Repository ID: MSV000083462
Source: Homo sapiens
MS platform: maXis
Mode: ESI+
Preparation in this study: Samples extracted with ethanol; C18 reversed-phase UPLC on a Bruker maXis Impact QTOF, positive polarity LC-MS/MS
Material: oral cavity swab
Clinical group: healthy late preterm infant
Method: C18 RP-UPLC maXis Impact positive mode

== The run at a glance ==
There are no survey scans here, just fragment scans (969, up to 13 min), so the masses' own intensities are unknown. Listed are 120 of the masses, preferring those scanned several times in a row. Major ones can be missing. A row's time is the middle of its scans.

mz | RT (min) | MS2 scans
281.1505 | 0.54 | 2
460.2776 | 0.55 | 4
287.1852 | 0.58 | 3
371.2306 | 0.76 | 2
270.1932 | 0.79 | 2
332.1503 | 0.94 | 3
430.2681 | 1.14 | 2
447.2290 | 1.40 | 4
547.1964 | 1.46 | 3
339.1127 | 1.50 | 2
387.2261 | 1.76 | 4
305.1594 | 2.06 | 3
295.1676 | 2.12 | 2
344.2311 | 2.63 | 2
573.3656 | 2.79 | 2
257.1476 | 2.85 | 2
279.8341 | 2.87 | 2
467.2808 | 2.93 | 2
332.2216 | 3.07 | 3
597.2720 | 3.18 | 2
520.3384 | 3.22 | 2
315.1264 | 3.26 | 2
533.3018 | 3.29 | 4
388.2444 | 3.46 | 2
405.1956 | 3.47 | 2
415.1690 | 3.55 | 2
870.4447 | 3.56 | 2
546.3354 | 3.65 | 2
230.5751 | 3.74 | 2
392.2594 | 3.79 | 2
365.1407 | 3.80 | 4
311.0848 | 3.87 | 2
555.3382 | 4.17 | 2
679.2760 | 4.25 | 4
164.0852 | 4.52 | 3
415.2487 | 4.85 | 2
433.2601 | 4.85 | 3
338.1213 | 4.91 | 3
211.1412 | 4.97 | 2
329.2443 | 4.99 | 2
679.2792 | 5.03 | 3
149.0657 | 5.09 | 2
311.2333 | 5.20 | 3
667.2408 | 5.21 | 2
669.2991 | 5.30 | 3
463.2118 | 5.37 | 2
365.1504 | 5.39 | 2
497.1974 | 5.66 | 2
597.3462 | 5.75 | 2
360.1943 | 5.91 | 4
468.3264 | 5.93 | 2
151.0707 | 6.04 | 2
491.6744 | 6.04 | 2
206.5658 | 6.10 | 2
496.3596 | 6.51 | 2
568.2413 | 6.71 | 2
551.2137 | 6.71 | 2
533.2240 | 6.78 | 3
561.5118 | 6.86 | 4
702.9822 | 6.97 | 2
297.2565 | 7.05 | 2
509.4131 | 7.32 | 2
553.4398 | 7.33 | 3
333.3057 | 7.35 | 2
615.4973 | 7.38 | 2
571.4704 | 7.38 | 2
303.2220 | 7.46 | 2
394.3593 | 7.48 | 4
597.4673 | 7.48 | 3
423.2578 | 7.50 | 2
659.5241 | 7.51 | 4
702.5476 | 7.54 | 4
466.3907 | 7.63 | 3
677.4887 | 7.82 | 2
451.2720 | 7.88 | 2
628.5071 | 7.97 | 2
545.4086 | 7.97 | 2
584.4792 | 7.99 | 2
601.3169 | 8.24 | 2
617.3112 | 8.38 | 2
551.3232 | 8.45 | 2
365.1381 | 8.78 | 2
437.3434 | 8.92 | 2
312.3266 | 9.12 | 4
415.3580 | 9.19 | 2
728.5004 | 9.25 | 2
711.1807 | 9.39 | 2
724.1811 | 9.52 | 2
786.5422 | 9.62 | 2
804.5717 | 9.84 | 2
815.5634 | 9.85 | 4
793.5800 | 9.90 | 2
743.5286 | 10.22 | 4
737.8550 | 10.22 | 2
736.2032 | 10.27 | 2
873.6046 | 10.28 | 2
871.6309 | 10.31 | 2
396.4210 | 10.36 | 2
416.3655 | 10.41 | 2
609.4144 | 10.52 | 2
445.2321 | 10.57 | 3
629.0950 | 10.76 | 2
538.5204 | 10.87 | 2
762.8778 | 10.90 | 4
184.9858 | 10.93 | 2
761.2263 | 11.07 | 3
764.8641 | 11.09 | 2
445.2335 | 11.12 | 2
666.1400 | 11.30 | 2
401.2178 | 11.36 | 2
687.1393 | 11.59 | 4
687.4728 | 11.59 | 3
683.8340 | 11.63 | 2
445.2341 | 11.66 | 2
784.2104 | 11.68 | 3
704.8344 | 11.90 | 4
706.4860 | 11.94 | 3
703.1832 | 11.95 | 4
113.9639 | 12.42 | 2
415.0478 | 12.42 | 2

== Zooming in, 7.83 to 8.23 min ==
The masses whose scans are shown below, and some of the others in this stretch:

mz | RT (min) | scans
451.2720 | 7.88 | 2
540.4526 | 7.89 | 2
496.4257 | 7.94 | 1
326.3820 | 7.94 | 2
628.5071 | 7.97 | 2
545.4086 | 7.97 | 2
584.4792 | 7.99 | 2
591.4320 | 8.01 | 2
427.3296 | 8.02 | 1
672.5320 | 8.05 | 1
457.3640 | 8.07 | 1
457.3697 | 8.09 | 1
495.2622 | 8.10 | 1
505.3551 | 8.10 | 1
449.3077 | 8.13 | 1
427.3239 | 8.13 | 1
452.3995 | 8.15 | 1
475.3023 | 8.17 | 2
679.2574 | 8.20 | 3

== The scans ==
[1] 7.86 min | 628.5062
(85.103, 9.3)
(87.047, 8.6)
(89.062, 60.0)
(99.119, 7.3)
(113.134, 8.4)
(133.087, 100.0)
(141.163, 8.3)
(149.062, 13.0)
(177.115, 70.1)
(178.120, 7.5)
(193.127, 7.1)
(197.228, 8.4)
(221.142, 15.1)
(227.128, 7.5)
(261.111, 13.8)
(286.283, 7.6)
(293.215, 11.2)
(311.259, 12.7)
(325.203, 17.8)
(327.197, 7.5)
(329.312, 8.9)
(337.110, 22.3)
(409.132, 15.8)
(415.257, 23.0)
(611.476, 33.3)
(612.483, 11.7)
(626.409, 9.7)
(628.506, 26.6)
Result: Ion formula probably C32H70NO10+. A better scan would help confirm this. (p = 0.67).
Peak assignments:
  89.062 = C4H9O2+
  113.134 = C8H17+
  133.087 = C6H13O3+
  141.163 = C10H21+
  197.228 = C14H29+
  227.128 = C12H19O4+
  311.259 = C19H35O3+
  325.203 = C18H29O5+
  415.257 = C18H39O10+
  611.476 = C32H67O10+ (loss of NH3)
  628.506 = C32H70NO10+ precursor

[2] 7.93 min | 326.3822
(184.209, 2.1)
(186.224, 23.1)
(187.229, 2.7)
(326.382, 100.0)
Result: Tentatively Didecyl-dimethylammonium, CCCCCCCCCC[N+](C)(C)CCCCCCCCCC or a related isomer (C22H48N, [M]+). A better scan would help confirm this. (p = 0.62).
Peak assignments:
  186.224 = C12H28N+
  326.382 = C22H48N+ precursor

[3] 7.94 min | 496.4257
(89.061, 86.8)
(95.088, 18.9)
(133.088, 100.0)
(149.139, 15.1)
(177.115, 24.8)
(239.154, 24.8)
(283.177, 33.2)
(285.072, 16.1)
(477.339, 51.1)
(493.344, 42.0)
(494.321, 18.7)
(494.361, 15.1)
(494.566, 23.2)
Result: C26H58NO7+; most likely C26H54O7 as [M+NH4]+. No structure assigned. A better scan would help confirm this. (p = 0.85).
Peak assignments:
  283.177 = C12H27O7+
Chance of each structure for C26H54O7 [M+NH4]+:
  3,6,9,12,15,18-Hexaoxadotriacontan-1-ol, CCCCCCCCCCCCCCOCCOCCOCCOCCOCCOCCO: 0.28
  CCCCCCCCCCCCC(C)OCCOCCOCCOCCOCCOCCO (in silico): 0.05
  other: 0.67

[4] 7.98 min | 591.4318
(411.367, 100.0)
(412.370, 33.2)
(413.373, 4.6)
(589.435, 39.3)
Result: C35H59O7+; most likely C35H58O7 as [M+H]+. No structure assigned. A better scan would help confirm this. (p = 0.84).
Peak assignments:
  411.367 = C29H47O+
Chance of each structure for C35H58O7 [M+H]+:
  CCC(CCC(C)C1CCC2C3C(=O)C=C4CC(OC5OC(CO)C(O)C(O)C5O)CCC4(C)C3CCC12C)C(C)C: 0.38
  other: 0.62

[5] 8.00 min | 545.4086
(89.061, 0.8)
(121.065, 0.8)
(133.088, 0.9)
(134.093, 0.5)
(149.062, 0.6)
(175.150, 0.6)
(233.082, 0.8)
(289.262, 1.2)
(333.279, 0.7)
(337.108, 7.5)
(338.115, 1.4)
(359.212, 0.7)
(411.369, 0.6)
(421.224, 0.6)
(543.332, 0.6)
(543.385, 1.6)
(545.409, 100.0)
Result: Ion formula probably C28H58NaO8+. This ion alone may not settle the call.

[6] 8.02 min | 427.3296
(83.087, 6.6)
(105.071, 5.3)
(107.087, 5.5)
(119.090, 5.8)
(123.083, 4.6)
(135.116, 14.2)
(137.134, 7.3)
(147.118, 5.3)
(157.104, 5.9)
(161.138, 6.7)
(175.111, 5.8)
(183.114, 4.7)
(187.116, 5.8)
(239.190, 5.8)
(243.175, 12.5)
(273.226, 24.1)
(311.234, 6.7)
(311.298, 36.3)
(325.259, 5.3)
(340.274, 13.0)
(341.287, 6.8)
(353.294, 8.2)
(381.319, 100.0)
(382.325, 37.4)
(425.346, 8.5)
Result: By mass alone: 147.118 C11H15+, 137.134 C10H17+, 107.087 C8H11+, 83.087 C6H11+.

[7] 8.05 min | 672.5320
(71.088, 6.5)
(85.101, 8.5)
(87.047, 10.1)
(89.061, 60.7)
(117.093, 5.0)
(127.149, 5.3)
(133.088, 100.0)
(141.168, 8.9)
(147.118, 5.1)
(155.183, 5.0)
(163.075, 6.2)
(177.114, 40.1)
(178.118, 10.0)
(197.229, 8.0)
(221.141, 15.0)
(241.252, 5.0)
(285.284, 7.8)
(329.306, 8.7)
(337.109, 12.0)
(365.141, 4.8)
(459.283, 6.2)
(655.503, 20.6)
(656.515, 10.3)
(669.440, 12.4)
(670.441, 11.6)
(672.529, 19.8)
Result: C34H74NO11+; most likely C34H70O11 as [M+NH4]+. No structure assigned. (p = 0.82). Likely class: Organooxygen compounds. A better scan would help confirm this.
Peak assignments:
  85.101 = C6H13+
  89.061 = C4H9O2+
  117.093 = C6H13O2+
  127.149 = C9H19+
  133.088 = C6H13O3+
  147.118 = C11H15+
  163.075 = C10H11O2+
  177.114 = C8H17O4+
  197.229 = C14H29+
  221.141 = C10H21O5+
  241.252 = C16H33O+
  329.306 = C20H41O3+
  459.283 = C20H43O11+
  655.503 = C34H71O11+ (loss of NH3)
  672.529 = C34H74NO11+ precursor
Chance of each structure for C34H70O11 [M+NH4]+:
  CCCCCCCCCCCCCCOCCOCCOCCOCCOCCOCCOCCOCCOCCOCCO: 0.40
  other: 0.60

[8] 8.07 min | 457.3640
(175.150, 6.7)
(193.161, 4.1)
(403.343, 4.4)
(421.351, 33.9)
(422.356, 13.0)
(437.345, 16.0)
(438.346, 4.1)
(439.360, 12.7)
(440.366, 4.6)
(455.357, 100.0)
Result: Ion formula probably C30H47O3+. The selected precursor is its M+2 isotope peak. (p = 0.70)

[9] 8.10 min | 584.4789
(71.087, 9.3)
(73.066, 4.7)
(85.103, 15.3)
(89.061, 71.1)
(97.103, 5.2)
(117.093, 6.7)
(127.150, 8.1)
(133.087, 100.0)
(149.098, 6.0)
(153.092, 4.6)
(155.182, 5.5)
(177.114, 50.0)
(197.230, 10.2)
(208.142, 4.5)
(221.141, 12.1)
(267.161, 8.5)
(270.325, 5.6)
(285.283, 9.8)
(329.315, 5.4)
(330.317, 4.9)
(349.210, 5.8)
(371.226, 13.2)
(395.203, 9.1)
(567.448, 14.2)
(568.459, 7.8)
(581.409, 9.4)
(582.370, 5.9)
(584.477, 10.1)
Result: Tentatively CCCCCCCCCCCCCCOCCOCCOCCOCCOCCOCCOCCOCCO or a related isomer (C30H62O9, [M+NH4]+). A better scan would help confirm this. (p = 0.53).
Peak assignments:
  71.087 = C5H11+
  73.066 = C4H9O+
  89.061 = C4H9O2+
  97.103 = C7H13+
  117.093 = C6H13O2+
  127.150 = C9H19+
  133.087 = C6H13O3+
  149.098 = C10H13O+
  153.092 = C9H13O2+
  177.114 = C8H17O4+
  221.141 = C10H21O5+
  267.161 = C15H23O4+
  371.226 = C16H35O9+
  567.448 = C30H63O9+ (loss of NH3)
  584.477 = C30H66NO9+ precursor

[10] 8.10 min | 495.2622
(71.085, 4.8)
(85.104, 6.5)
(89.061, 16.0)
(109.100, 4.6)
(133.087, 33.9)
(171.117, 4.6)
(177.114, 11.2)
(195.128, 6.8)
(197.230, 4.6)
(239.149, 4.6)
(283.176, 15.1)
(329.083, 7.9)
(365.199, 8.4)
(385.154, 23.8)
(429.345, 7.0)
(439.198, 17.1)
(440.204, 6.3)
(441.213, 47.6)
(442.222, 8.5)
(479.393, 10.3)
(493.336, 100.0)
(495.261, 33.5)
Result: Ion formula probably C30H40O4P+. A better scan would help confirm this. Some main peaks are unassigned, so the spectrum may be mixed.

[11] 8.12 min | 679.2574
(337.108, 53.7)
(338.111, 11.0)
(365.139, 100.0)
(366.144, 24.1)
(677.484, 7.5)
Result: Candidate ion formulas, none certain: C40H39O10+, score 0.22.

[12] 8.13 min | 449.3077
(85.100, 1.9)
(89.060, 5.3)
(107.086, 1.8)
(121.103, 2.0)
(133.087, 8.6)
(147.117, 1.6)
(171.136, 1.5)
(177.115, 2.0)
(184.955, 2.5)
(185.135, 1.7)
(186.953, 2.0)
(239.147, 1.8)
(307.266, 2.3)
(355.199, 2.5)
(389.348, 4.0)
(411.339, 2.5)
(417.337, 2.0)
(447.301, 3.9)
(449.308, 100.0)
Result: Ion formula probably C28H42NaO3+. This ion alone may not settle the call. (p = 0.89).
Peak assignments:
  85.100 = C6H13+
  107.086 = C8H11+
  121.103 = C9H13+
  147.117 = C11H15+
  185.135 = C14H17+
  307.266 = C20H35O2+
  449.308 = C28H42NaO3+ precursor

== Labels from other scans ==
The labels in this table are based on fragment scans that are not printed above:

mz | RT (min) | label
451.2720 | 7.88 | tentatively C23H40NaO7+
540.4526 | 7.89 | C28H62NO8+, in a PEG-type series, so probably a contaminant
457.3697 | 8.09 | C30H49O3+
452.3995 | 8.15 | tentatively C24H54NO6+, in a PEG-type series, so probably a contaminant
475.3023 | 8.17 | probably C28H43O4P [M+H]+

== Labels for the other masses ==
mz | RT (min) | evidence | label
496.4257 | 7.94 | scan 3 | probably C26H54O7 [M+NH4]+, in a PEG-type series, so probably a contaminant
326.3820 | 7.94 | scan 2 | tentatively Didecyl-dimethylammonium or an isomer, C22H48N [M]+, usually a lab contaminant
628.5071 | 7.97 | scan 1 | tentatively C32H70NO10+, in a PEG-type series, so probably a contaminant
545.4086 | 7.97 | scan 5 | tentatively C28H58NaO8+
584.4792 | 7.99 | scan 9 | tentatively CCCCCCCCCCCCCCOCCOCCOCCOCCOCCOCCOCCOCCO or an isomer, C30H62O9 [M+NH4]+, usually a lab contaminant
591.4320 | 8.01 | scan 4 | probably C35H58O7 [M+H]+
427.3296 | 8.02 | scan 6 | unlabelled
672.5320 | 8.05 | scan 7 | probably C34H70O11 [M+NH4]+, in a PEG-type series, so probably a contaminant
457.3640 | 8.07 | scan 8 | perhaps an isotope peak of C30H47O3+
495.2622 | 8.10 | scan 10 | tentatively C30H40O4P+ (the spectrum may be mixed)
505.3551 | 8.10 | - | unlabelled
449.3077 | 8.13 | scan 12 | tentatively C28H42NaO3+
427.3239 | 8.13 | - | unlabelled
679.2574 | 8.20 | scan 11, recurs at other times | unlabelled (perhaps background, or a peak's tail)